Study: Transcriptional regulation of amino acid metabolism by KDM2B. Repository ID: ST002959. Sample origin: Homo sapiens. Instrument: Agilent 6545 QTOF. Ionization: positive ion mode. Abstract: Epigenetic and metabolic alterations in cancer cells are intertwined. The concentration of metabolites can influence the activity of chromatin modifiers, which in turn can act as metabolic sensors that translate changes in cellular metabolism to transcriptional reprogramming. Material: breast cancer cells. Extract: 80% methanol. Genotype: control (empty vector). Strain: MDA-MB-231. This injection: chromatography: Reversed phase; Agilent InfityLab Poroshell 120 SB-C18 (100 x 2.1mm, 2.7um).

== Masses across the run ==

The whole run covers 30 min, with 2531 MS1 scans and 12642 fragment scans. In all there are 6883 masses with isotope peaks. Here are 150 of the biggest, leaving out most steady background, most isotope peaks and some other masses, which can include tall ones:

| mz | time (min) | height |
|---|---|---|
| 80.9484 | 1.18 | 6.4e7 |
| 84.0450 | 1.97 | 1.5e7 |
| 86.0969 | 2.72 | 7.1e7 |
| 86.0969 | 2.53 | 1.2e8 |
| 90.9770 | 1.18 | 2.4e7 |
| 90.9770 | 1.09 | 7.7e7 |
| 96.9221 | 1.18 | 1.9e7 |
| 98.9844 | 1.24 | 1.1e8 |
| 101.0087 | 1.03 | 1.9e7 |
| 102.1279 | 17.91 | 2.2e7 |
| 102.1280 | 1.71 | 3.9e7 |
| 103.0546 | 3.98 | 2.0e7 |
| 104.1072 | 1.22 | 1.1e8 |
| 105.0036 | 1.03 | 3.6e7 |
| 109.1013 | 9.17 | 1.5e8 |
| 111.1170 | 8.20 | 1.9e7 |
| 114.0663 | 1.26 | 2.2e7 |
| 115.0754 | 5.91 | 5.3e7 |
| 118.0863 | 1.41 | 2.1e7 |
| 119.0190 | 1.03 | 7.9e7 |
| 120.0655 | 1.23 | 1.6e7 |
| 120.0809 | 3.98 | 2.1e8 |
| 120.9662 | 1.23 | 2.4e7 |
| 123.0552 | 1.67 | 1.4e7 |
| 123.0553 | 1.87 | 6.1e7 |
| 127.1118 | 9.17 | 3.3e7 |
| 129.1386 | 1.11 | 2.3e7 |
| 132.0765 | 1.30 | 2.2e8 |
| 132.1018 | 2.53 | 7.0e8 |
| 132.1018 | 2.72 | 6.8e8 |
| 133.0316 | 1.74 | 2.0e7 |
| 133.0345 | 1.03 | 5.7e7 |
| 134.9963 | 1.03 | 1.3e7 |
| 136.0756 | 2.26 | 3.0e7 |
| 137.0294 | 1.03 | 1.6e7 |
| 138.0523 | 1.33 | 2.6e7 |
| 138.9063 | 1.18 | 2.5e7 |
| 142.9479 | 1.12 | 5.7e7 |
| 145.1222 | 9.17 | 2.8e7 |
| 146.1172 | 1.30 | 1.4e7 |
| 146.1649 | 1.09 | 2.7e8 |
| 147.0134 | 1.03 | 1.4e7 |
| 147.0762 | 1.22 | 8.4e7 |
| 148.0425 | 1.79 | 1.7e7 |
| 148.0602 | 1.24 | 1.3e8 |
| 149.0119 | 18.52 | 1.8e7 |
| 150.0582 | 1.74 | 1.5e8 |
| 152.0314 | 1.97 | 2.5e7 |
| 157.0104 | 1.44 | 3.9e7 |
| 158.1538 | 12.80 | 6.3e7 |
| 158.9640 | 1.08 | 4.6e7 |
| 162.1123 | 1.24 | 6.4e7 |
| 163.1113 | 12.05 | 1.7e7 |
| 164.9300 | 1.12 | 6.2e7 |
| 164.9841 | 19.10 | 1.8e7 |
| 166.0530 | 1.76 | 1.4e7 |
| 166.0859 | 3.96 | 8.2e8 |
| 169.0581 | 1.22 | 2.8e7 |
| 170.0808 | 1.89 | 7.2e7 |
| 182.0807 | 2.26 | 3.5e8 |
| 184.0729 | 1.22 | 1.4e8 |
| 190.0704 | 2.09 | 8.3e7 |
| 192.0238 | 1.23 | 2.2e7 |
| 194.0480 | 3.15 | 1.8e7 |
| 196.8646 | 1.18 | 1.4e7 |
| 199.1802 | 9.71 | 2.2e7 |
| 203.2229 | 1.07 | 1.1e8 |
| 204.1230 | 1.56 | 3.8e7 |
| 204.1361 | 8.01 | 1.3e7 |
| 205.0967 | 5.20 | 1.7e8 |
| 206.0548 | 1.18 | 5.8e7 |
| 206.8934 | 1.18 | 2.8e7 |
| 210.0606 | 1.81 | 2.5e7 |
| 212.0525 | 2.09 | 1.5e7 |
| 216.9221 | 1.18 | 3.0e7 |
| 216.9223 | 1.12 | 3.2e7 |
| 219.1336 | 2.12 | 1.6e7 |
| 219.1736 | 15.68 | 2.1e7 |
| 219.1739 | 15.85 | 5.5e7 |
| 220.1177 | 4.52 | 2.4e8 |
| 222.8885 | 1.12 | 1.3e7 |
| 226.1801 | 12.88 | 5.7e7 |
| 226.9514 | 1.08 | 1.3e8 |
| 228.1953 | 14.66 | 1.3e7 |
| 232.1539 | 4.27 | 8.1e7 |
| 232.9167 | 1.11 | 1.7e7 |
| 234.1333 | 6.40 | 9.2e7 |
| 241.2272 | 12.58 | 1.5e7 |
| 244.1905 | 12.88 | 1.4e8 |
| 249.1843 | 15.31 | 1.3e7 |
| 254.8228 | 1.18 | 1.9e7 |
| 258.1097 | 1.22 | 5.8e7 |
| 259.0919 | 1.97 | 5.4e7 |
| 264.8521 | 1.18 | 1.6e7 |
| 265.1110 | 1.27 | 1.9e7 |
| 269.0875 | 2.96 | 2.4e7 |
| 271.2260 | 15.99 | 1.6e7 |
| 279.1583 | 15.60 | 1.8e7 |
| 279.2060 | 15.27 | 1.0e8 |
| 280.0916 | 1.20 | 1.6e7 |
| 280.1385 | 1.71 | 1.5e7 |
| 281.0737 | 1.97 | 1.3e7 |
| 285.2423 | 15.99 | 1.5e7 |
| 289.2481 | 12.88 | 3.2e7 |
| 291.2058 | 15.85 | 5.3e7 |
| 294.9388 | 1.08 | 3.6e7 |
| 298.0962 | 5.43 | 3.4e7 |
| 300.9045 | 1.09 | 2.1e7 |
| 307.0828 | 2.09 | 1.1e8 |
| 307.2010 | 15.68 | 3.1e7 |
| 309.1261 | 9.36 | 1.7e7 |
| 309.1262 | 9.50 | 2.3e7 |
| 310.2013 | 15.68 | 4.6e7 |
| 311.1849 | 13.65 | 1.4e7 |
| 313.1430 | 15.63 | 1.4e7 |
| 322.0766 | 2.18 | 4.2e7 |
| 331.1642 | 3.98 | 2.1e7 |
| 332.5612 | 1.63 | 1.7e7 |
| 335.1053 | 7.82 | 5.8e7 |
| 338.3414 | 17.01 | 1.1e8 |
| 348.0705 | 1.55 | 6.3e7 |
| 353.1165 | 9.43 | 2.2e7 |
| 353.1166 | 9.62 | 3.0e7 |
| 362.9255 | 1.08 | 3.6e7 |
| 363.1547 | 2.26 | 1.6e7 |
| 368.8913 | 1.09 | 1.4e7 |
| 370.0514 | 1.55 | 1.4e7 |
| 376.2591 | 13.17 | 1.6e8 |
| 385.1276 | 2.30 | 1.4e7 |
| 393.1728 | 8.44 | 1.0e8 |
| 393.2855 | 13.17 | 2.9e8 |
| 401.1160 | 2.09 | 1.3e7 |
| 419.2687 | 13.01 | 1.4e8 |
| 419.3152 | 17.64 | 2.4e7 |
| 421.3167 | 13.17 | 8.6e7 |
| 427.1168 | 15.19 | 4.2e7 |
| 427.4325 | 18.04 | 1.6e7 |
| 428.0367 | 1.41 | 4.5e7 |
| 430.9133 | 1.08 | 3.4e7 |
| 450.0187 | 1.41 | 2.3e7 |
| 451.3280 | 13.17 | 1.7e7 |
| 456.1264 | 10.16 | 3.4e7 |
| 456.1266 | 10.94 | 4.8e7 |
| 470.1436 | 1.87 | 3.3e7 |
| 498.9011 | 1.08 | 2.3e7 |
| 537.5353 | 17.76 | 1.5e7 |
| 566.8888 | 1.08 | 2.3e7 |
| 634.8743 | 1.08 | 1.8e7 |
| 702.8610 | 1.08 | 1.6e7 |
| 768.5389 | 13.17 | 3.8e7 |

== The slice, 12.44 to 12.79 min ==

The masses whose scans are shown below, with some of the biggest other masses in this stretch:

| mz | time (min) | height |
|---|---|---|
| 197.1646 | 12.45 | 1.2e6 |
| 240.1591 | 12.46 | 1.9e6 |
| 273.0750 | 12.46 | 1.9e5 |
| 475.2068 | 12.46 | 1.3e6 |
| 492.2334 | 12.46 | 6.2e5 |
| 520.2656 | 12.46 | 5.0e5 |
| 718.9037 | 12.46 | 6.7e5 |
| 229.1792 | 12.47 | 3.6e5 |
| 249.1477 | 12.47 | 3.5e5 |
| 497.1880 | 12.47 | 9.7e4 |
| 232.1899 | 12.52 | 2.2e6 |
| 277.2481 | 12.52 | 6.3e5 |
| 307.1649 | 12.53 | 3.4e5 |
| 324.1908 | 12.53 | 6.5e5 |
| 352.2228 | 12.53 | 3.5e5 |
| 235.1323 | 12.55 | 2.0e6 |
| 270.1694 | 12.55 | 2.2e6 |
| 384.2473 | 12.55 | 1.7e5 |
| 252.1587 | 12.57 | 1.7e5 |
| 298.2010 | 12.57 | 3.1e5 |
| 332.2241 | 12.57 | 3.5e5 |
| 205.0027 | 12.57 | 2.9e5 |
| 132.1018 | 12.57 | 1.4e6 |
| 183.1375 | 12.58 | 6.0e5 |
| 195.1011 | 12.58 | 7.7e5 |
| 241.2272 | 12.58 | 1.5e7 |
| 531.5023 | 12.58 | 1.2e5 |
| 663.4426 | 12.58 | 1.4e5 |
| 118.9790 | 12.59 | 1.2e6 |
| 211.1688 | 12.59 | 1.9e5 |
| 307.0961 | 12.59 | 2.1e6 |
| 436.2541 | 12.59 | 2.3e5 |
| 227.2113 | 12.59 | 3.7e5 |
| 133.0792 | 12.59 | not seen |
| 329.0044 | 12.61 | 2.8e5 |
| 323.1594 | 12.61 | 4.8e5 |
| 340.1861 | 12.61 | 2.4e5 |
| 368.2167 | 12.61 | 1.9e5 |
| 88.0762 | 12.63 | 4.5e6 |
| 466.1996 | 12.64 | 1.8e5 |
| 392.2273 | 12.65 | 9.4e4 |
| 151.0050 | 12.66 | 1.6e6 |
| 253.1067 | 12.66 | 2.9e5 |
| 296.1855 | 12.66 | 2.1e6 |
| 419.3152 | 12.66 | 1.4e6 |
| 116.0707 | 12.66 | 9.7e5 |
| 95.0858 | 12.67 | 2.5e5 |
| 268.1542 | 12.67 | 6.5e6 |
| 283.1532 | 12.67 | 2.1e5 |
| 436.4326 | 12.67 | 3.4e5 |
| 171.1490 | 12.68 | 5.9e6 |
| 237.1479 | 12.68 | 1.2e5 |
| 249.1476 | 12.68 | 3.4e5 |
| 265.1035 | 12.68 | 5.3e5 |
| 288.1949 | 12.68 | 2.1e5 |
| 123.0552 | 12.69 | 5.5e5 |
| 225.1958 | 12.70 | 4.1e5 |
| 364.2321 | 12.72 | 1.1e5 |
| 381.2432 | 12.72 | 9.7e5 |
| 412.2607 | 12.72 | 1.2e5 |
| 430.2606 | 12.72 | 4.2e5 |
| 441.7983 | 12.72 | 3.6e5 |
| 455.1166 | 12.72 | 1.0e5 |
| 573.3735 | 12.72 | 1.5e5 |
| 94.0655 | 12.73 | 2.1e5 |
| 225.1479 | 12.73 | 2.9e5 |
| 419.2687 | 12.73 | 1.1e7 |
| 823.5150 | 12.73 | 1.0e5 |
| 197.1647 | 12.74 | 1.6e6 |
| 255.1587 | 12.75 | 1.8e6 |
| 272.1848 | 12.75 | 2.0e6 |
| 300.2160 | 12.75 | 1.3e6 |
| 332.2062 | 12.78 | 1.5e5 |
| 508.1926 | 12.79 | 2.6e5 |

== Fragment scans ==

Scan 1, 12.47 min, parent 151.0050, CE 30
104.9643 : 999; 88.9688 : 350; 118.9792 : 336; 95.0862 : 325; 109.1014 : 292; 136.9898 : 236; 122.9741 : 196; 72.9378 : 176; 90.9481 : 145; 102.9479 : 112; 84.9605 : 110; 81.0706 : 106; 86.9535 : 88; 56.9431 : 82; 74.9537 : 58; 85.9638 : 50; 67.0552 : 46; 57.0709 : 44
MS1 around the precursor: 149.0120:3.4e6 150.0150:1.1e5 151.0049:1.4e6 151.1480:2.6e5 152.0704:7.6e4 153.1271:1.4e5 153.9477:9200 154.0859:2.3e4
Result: Likely inorganic or metal-containing ion. Estimated probability 0.80.

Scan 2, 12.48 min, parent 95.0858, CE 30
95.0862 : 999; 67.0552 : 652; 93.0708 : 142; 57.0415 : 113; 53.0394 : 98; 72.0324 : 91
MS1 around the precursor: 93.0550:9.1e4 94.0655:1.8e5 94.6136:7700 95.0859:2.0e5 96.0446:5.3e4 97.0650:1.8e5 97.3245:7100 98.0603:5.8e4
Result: Losses from the precursor: C2H4 to 67.0552, C3H6 to 53.0394. Low-mass fragments fit 93.0708 C7H9+. Formula: undetermined. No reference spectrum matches.

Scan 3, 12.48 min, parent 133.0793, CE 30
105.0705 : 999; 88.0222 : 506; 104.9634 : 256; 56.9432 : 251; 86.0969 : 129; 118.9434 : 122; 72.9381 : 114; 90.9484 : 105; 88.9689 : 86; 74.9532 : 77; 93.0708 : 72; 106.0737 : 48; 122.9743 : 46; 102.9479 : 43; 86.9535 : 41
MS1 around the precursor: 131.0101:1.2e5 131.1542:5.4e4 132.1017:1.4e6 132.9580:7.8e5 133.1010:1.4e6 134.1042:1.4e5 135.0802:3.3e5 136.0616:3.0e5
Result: Tentative composition C5H13N2S+. Much of the strong signal is not assigned to this ion.

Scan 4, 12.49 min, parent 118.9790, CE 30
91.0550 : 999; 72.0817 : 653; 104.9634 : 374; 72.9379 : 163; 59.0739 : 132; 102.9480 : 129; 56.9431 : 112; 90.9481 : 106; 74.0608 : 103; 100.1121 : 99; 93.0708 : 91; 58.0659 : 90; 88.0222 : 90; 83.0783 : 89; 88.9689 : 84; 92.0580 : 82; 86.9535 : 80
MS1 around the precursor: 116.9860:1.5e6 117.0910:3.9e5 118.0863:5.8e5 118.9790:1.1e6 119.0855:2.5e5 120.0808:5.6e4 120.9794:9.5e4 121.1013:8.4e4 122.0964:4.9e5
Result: Likely inorganic or metal-containing ion. This scan alone may not settle the call. Estimated probability 0.78.

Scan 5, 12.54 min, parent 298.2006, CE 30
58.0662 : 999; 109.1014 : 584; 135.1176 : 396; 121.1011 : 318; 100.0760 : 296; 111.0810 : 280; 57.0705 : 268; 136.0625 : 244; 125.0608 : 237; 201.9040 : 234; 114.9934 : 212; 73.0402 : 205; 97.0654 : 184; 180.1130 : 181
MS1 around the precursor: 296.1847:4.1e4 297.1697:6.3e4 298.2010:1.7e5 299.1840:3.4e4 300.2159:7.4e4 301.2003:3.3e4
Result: Tentative composition C16H28NO4+. Estimated probability 0.89.
Annotated peaks:
- 57.0705 = C4H9+
- 58.0662 = C3H8N+
- 97.0654 = C6H9O+
- 100.0760 = C5H10NO+
- 109.1014 = C8H13+
- 111.0810 = C7H11O+
- 121.1011 = C9H13+
- 125.0608 = C7H9O2+
- 135.1176 = C10H15+

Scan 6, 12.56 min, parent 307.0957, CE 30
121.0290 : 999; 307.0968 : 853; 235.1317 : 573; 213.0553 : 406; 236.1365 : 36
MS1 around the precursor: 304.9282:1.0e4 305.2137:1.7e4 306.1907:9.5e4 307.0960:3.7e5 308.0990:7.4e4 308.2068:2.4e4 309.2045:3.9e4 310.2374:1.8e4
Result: Ion C19H15O4+, likely [M+H]+ of C19H14O4; structure open. Estimated probability 0.98. Likely class: Benzene and substituted derivatives.
Chance of each structure for C19H14O4 [M+H]+:
- 11% O=C(c1ccc(O)cc1)c1ccc(O)cc1-c1ccc(O)cc1
- 4% [4-(4-hydroxyphenoxy)phenyl]-(4-hydroxyphenyl)methanone, O=C(c1ccc(O)cc1)c1ccc(Oc2ccc(O)cc2)cc1
- 3% O=C(c1ccc(O)cc1)c1ccc(O)c(-c2ccc(O)cc2)c1
- 82% not listed
Annotated peaks:
- 121.0290 = C7H5O2+
- 213.0553 = C13H9O3+
- 307.0968 = precursor

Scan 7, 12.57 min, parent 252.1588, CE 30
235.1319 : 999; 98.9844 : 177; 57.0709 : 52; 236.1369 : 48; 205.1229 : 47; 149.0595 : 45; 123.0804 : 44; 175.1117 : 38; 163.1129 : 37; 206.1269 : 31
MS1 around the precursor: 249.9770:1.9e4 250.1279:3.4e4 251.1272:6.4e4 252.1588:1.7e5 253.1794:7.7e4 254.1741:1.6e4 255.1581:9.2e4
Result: Ion C14H22NO3+, likely [M+NH4]+ of C14H18O3; structure open.

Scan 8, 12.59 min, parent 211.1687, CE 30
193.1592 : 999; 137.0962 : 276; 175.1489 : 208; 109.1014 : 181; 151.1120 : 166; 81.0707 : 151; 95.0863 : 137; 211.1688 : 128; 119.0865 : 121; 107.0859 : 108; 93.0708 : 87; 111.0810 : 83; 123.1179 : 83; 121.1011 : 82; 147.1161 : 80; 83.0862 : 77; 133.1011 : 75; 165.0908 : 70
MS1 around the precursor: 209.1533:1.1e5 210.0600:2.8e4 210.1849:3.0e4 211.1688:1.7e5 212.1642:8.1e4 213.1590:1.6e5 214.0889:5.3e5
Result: Ion C13H23O2+, likely [M+H]+ of C13H22O2; structure open. Estimated probability 0.79.
Annotated peaks:
- 81.0707 = C6H9+
- 83.0862 = C6H11+
- 93.0708 = C7H9+
- 95.0863 = C7H11+
- 107.0859 = C8H11+
- 109.1014 = C8H13+
- 111.0810 = C7H11O+
- 121.1011 = C9H13+
- 123.1179 = C9H15+
- 133.1011 = C10H13+
- 137.0962 = C9H13O+
- 151.1120 = C10H15O+
- 175.1489 = C13H19+
- 193.1592 = C13H21O+
- 211.1688 = precursor

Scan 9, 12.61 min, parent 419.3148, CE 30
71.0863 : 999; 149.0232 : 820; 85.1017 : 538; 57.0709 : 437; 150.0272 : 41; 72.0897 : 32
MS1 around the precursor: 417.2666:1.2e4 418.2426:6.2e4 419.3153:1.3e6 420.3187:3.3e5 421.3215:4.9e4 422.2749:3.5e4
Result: Low-mass fragments fit 85.1017 C6H13+, 71.0863 C5H11+. Formula: undetermined. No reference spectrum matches.

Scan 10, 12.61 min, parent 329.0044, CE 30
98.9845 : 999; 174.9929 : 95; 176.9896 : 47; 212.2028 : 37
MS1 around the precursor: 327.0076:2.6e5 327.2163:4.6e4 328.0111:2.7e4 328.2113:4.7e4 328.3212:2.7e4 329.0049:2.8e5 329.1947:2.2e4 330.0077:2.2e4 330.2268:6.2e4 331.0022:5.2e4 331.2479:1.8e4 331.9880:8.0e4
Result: Formula candidates: C12H10O9P+, score 0.50. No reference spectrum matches.

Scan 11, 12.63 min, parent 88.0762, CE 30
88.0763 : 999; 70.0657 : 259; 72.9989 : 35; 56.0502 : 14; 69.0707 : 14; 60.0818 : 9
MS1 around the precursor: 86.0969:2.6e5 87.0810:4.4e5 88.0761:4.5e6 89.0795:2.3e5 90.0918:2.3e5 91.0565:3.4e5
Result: The ion is C4H10NO+. Estimated probability 0.92.
Chance of each structure:
- 28% Diethanolamine, OCCNCCO as [M+H-H2O]+
- 5% 1,2-dimethylaziridin-2-ol, CN1CC1(C)O as [M+H]+
- 4% 2-(1-Aziridinyl)ethanol, OCCN1CC1 as [M+H]+
- 63% not listed
Annotated peaks:
- 56.0502 = C3H6N+
- 70.0657 = C4H8N+
- 88.0763 = precursor

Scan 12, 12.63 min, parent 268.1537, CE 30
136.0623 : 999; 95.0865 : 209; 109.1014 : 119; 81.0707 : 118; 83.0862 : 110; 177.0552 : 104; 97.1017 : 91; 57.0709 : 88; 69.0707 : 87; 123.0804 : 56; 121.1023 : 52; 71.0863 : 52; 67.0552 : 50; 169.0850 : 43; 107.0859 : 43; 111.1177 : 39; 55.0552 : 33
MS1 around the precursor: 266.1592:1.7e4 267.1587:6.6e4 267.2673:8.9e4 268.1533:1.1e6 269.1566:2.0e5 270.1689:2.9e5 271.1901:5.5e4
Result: Tentative composition C14H22NO4+. Much of the strong signal is not assigned to this ion.

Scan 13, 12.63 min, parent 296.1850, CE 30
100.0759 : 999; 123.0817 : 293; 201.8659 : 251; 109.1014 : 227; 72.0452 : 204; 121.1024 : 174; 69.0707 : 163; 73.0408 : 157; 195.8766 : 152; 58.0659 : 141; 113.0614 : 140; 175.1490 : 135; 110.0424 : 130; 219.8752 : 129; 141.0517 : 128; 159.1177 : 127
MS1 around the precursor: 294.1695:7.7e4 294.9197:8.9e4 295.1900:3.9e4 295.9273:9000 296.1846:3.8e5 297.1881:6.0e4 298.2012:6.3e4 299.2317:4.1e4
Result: Tentative composition C16H26NO4+. Estimated probability 0.88.
Annotated peaks:
- 58.0659 = C3H8N+
- 69.0707 = C5H9+
- 72.0452 = C3H6NO+
- 100.0759 = C5H10NO+
- 109.1014 = C8H13+
- 121.1024 = C9H13+
- 123.0817 = C8H11O+
- 159.1177 = C12H15+
- 175.1490 = C13H19+

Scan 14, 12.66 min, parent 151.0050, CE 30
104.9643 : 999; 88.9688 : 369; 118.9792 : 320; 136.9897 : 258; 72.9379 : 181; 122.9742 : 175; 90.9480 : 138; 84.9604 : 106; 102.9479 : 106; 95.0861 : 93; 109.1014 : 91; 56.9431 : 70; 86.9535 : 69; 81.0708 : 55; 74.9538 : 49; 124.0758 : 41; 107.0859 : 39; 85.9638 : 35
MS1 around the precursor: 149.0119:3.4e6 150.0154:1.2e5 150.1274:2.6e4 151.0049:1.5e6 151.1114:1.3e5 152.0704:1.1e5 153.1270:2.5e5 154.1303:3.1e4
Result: Likely inorganic or metal-containing ion. Estimated probability 0.80.

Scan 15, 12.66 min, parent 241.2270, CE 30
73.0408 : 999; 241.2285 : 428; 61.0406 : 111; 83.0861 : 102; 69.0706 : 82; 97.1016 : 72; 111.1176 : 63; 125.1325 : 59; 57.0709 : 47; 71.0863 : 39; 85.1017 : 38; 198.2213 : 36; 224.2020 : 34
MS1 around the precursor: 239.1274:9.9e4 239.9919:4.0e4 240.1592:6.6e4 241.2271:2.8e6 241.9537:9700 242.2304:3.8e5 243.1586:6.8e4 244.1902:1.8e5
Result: Ion C14H29N2O+, likely [M+H]+ of C14H28N2O; structure open. Estimated probability 0.89.
Chance of each structure for C14H28N2O [M+H]+:
- 8% 4-undecylimidazolidin-2-one, CCCCCCCCCCCC1CNC(=O)N1
- 7% 5,5-dipentyl-1,3-diazinan-2-one, CCCCCC1(CCCCC)CNC(=O)NC1
- 4% 4,5,6-tri(propan-2-yl)-1,3-diazepan-2-one, CC(C)C1CNC(=O)NC(C(C)C)C1C(C)C
- 3% CCCCCC1(CCCCC)CCNC(=O)N1 (in silico)
- 78% not listed
Annotated peaks:
- 57.0709 = C4H9+
- 69.0706 = C5H9+
- 73.0408 = C2H5N2O+
- 83.0861 = C6H11+
- 97.1016 = C7H13+
- 111.1176 = C8H15+
- 125.1325 = C9H17+
- 241.2285 = precursor

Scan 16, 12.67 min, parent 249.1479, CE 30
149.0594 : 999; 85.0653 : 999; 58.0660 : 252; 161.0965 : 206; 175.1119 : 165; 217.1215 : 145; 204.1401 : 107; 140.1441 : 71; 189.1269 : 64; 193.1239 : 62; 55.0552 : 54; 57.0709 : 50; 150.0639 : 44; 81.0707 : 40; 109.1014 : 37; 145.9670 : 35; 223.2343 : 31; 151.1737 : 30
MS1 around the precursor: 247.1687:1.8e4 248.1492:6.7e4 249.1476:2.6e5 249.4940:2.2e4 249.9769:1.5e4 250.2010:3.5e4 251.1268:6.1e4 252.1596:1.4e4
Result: The ion is C15H21O3+. This scan alone may not settle the call. Estimated probability 0.98.
Chance of each structure for C15H20O3 [M+H]+:
- 7% 1-(4-ethoxyphenyl)-2-(1-methoxycyclobutyl)ethanone, CCOc1ccc(C(=O)CC2(OC)CCC2)cc1
- 5% 1-(4-ethoxyphenyl)-2-(oxan-2-yl)ethanone, CCOc1ccc(C(=O)CC2CCCCO2)cc1
- 88% not listed
Annotated peaks:
- 55.0552 = C4H7+
- 57.0709 = C4H9+
- 85.0653 = C5H9O+
- 149.0594 = C9H9O2+
- 161.0965 = C11H13O+
- 175.1119 = C12H15O+
- 193.1239 = C12H17O2+

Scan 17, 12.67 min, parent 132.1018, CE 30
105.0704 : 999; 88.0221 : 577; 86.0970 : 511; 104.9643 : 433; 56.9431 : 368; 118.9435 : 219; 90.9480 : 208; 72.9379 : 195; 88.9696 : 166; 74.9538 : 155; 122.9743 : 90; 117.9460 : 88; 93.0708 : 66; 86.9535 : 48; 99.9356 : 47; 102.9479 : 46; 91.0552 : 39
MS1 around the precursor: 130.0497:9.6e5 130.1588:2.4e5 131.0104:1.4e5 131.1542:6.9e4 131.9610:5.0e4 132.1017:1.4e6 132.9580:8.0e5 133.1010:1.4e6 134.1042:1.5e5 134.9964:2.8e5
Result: The ion is C6H14NO2+. Much of the strong signal is not assigned to this ion.

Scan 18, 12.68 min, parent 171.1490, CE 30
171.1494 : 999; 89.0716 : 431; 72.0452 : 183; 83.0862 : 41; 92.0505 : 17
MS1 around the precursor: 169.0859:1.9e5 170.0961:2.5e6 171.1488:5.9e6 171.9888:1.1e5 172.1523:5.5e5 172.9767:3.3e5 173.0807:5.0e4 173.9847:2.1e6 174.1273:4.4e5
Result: [M+H]+ of C9H18N2O; best candidate, uncertain: 3-Cyclohexyl-1,1-dimethylurea, CN(C)C(=O)NC1CCCCC1. Estimated probability 0.66.
Chance of each structure for C9H18N2O [M+H]+:
- 66% 3-Cyclohexyl-1,1-dimethylurea, CN(C)C(=O)NC1CCCCC1
- 34% not listed
Annotated peaks:
- 72.0452 = C3H6NO+
- 83.0862 = C6H11+
- 89.0716 = C3H9N2O+
- 92.0505 = C6H6N+
- 171.1494 = precursor

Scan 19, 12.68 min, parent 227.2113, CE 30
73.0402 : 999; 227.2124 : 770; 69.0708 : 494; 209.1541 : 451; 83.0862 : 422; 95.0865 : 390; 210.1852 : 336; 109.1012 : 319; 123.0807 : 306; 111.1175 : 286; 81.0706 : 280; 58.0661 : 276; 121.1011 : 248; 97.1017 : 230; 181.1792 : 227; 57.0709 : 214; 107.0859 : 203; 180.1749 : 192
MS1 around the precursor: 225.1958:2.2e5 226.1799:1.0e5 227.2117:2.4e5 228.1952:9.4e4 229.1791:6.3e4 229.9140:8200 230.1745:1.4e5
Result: Ion C13H27N2O+, likely [M+H]+ of C13H26N2O; structure open. Estimated probability 0.87.
Annotated peaks:
- 57.0709 = C4H9+
- 58.0661 = C3H8N+
- 69.0708 = C5H9+
- 73.0402 = C2H5N2O+
- 81.0706 = C6H9+
- 83.0862 = C6H11+
- 95.0865 = C7H11+
- 97.1017 = C7H13+
- 107.0859 = C8H11+
- 109.1012 = C8H13+
- 111.1175 = C8H15+
- 121.1011 = C9H13+
- 123.0807 = C8H11O+
- 180.1749 = C12H22N+
- 210.1852 = C13H24NO+
- 227.2124 = precursor

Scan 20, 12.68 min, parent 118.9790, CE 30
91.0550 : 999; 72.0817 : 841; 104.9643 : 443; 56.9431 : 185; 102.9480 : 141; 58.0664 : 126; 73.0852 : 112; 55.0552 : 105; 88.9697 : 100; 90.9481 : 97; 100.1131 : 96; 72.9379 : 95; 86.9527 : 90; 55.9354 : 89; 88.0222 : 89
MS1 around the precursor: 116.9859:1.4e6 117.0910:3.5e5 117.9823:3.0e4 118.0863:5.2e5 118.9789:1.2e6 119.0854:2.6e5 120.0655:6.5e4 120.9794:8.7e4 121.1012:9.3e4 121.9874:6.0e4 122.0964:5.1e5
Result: Likely inorganic or metal-containing ion. This scan alone may not settle the call. Estimated probability 0.78.

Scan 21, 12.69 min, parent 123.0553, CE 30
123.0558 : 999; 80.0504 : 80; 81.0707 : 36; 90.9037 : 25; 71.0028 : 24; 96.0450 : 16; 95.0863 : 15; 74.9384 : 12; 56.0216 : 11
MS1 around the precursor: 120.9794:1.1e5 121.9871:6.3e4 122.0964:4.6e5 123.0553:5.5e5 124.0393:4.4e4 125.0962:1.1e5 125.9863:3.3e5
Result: The ion is C6H7N2O+. This scan alone may not settle the call.

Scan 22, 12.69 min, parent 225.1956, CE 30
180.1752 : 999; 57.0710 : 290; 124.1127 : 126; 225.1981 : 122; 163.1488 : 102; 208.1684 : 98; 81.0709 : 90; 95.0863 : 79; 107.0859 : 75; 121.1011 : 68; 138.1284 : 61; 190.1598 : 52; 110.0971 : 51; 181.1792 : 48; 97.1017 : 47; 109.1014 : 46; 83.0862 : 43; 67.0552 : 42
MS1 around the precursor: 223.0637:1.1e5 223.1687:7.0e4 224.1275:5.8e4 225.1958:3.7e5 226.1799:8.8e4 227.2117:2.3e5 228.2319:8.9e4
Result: The ion is C13H25N2O+. Estimated probability 0.99.
Annotated peaks:
- 57.0710 = C4H9+
- 67.0552 = C5H7+
- 81.0709 = C6H9+
- 83.0862 = C6H11+
- 95.0863 = C7H11+
- 97.1017 = C7H13+
- 107.0859 = C8H11+
- 109.1014 = C8H13+
- 110.0971 = C7H12N+
- 121.1011 = C9H13+
- 124.1127 = C8H14N+
- 138.1284 = C9H16N+
- 163.1488 = C12H19+
- 180.1752 = C12H22N+
- 190.1598 = C13H20N+
- 225.1981 = precursor

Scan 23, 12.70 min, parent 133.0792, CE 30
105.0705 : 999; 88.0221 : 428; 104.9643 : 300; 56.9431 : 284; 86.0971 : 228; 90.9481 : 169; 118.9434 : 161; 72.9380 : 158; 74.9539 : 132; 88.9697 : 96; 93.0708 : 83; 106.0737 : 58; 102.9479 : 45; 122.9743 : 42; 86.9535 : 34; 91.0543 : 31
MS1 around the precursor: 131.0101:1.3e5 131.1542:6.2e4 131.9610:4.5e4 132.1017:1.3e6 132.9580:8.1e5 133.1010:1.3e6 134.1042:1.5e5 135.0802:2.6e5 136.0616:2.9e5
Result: Tentative composition C5H13N2S+. Much of the strong signal is not assigned to this ion.

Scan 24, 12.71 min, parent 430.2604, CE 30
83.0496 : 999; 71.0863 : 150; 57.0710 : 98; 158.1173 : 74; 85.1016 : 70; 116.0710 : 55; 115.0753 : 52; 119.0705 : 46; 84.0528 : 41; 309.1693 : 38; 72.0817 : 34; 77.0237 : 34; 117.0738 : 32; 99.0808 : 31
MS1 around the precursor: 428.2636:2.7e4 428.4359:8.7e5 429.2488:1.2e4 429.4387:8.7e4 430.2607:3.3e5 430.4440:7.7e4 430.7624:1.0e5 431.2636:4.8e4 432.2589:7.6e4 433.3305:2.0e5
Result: Low-mass fragments fit 116.0710 C5H10NO2+, 85.1016 C6H13+, 83.0496 C5H7O+, 71.0863 C5H11+. Formula candidates: C22H40NO5S+, score 0.14. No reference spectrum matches.

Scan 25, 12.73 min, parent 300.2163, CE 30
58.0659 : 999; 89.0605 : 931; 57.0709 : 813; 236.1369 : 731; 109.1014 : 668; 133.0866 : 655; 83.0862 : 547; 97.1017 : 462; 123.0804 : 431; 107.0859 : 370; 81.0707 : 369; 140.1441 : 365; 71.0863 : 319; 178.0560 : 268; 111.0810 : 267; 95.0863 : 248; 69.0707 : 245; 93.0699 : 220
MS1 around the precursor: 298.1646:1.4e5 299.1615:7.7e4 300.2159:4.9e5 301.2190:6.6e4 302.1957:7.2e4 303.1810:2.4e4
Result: The ion is C16H30NO4+. Estimated probability 0.97.
Annotated peaks:
- 57.0709 = C4H9+
- 69.0707 = C5H9+
- 71.0863 = C5H11+
- 81.0707 = C6H9+
- 83.0862 = C6H11+
- 93.0699 = C7H9+
- 95.0863 = C7H11+
- 97.1017 = C7H13+
- 107.0859 = C8H11+
- 109.1014 = C8H13+
- 111.0810 = C7H11O+
- 123.0804 = C8H11O+

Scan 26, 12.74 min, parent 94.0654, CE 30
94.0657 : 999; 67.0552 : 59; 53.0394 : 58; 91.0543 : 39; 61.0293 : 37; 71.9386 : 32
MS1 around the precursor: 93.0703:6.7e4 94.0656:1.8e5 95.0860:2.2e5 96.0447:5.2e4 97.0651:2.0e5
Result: Tentative composition C6H8N+. Estimated probability 0.90.
Annotated peaks:
- 53.0394 = C4H5+
- 67.0552 = C5H7+
- 94.0657 = precursor

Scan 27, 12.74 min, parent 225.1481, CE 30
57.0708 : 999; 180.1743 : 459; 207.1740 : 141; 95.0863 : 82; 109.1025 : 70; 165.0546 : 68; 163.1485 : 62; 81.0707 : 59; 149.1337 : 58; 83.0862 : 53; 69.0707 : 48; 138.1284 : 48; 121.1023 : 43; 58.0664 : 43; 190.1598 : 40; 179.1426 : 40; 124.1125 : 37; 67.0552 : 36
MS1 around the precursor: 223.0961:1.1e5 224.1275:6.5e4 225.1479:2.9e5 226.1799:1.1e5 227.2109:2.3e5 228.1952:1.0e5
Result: Ion C13H21O3+, likely [M+H]+ of C13H20O3; structure open. Estimated probability 0.91.
Annotated peaks:
- 57.0708 = C4H9+
- 69.0707 = C5H9+
- 81.0707 = C6H9+
- 83.0862 = C6H11+
- 95.0863 = C7H11+
- 109.1025 = C8H13+
- 121.1023 = C9H13+
- 149.1337 = C11H17+
- 163.1485 = C12H19+

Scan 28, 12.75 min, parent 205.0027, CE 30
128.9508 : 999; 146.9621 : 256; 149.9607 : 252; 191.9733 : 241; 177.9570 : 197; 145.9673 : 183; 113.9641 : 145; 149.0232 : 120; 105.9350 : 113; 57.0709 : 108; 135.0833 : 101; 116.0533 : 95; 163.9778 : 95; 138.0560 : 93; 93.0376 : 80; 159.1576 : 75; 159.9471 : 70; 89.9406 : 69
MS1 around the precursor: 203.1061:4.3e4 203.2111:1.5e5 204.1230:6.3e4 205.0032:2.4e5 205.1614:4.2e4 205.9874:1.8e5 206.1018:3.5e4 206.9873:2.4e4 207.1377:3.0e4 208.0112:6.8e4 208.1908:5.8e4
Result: Likely inorganic or metal-containing ion. Estimated probability 0.80.

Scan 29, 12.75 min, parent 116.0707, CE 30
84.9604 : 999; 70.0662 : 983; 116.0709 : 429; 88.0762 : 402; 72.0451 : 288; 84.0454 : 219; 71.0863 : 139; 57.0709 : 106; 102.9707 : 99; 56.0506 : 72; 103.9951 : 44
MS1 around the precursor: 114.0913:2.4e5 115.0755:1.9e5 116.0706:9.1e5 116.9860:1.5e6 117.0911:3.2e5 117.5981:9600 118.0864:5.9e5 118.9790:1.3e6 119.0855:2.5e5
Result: Ion C5H10NO2+, likely [M+H]+ of C5H9NO2; structure open. Estimated probability 0.91.
Annotated peaks:
- 56.0506 = C3H6N+
- 57.0709 = C4H9+
- 70.0662 = C4H8N+
- 72.0451 = C3H6NO+
- 84.0454 = C4H6NO+
- 88.0762 = C4H10NO+
- 116.0709 = precursor

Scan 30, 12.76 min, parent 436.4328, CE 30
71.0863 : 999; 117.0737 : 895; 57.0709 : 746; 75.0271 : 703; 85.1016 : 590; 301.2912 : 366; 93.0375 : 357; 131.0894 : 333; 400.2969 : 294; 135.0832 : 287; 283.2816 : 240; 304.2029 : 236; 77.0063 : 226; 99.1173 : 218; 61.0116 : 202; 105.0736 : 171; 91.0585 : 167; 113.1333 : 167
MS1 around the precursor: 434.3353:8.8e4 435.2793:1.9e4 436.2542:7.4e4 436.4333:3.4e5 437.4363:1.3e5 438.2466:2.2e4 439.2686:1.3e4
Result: Low-mass fragments fit 113.1333 C8H17+, 99.1173 C7H15+, 85.1016 C6H13+, 71.0863 C5H11+. Formula: undetermined. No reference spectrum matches.

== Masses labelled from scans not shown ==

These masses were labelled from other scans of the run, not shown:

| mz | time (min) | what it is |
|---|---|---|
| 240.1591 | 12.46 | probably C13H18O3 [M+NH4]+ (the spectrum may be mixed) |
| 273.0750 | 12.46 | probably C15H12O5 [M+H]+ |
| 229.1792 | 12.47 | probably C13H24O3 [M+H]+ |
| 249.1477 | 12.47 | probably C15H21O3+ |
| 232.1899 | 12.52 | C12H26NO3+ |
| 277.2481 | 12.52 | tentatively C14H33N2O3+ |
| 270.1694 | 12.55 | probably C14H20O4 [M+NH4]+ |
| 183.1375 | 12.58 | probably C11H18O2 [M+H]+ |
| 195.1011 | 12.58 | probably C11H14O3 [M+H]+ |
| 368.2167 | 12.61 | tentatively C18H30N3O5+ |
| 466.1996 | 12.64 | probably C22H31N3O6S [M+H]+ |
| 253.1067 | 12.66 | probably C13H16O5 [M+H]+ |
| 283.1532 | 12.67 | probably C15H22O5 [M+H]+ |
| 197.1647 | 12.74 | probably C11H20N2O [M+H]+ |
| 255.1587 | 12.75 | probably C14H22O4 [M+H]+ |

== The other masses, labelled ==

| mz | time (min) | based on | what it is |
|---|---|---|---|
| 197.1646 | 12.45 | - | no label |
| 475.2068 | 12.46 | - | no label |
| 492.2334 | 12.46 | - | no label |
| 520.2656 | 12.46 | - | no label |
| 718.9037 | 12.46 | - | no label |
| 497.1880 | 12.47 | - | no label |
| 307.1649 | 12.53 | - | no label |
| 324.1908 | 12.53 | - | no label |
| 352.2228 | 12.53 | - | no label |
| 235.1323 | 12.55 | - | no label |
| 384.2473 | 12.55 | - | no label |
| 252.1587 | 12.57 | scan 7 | probably C14H18O3 [M+NH4]+ |
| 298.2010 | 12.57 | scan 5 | tentatively C16H28NO4+ |
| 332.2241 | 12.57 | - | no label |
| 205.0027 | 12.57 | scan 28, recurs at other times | probably an inorganic or metal-containing ion (perhaps background, or a peak's tail) |
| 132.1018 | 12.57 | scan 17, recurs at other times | probably C6H14NO2+ (the spectrum may be mixed) (perhaps background, or a peak's tail) |
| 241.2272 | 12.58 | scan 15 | probably C14H28N2O [M+H]+ |
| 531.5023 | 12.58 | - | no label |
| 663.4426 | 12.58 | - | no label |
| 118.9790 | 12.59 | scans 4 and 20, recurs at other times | probably an inorganic or metal-containing ion (perhaps background, or a peak's tail) |
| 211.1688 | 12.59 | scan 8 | probably C13H22O2 [M+H]+ |
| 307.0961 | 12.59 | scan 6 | probably C19H14O4 [M+H]+ |
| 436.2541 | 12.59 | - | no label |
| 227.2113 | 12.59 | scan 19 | probably C13H26N2O [M+H]+ |
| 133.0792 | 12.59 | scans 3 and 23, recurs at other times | tentatively C5H13N2S+ (the spectrum may be mixed) (not in the survey scan, so doubtful) (perhaps background, or a peak's tail) |
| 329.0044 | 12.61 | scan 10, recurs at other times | no label (perhaps background, or a peak's tail) |
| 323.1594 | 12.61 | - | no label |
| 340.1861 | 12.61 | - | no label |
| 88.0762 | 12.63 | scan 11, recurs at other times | C4H10NO+ (perhaps background, or a peak's tail) |
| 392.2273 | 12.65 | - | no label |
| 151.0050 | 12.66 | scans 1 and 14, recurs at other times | probably an inorganic or metal-containing ion (perhaps background, or a peak's tail) |
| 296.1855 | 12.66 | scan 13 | tentatively C16H26NO4+ |
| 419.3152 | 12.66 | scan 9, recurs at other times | no label (perhaps background, or a peak's tail) |
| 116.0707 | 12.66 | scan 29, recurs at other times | probably C5H9NO2 [M+H]+ (perhaps background, or a peak's tail) |
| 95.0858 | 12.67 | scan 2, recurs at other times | no label (perhaps background, or a peak's tail) |
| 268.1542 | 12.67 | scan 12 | tentatively C14H22NO4+ (the spectrum may be mixed) |
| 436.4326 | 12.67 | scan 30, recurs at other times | no label (perhaps background, or a peak's tail) |
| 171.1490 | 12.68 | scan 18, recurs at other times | tentatively 3-Cyclohexyl-1,1-dimethylurea, C9H18N2O [M+H]+ (perhaps background, or a peak's tail) |
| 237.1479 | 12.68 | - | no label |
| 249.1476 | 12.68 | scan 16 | probably C15H21O3+ |
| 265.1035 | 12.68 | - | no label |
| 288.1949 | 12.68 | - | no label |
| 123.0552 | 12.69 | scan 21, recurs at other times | probably C6H7N2O+ (perhaps background, or a peak's tail) |
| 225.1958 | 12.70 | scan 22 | C13H25N2O+ |
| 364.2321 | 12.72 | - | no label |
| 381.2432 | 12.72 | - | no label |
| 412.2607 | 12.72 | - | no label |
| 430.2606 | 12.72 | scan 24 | no label |
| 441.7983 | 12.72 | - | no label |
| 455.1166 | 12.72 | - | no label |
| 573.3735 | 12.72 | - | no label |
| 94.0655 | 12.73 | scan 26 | tentatively C6H8N+ |
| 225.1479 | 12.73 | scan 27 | probably C13H20O3 [M+H]+ |
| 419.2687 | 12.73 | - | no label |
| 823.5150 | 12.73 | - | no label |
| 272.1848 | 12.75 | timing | probably [M+NH4]+ of the molecule that gives 255.1587 (C14H22O4) |
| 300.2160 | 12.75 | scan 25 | C16H30NO4+ |
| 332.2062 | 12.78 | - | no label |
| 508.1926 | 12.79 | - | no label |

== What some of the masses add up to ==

- At 12.75 min, 2 masses probably come from one molecule, C14H22O4: 255.1587 [M+H]+ and 272.1848 [M+NH4]+.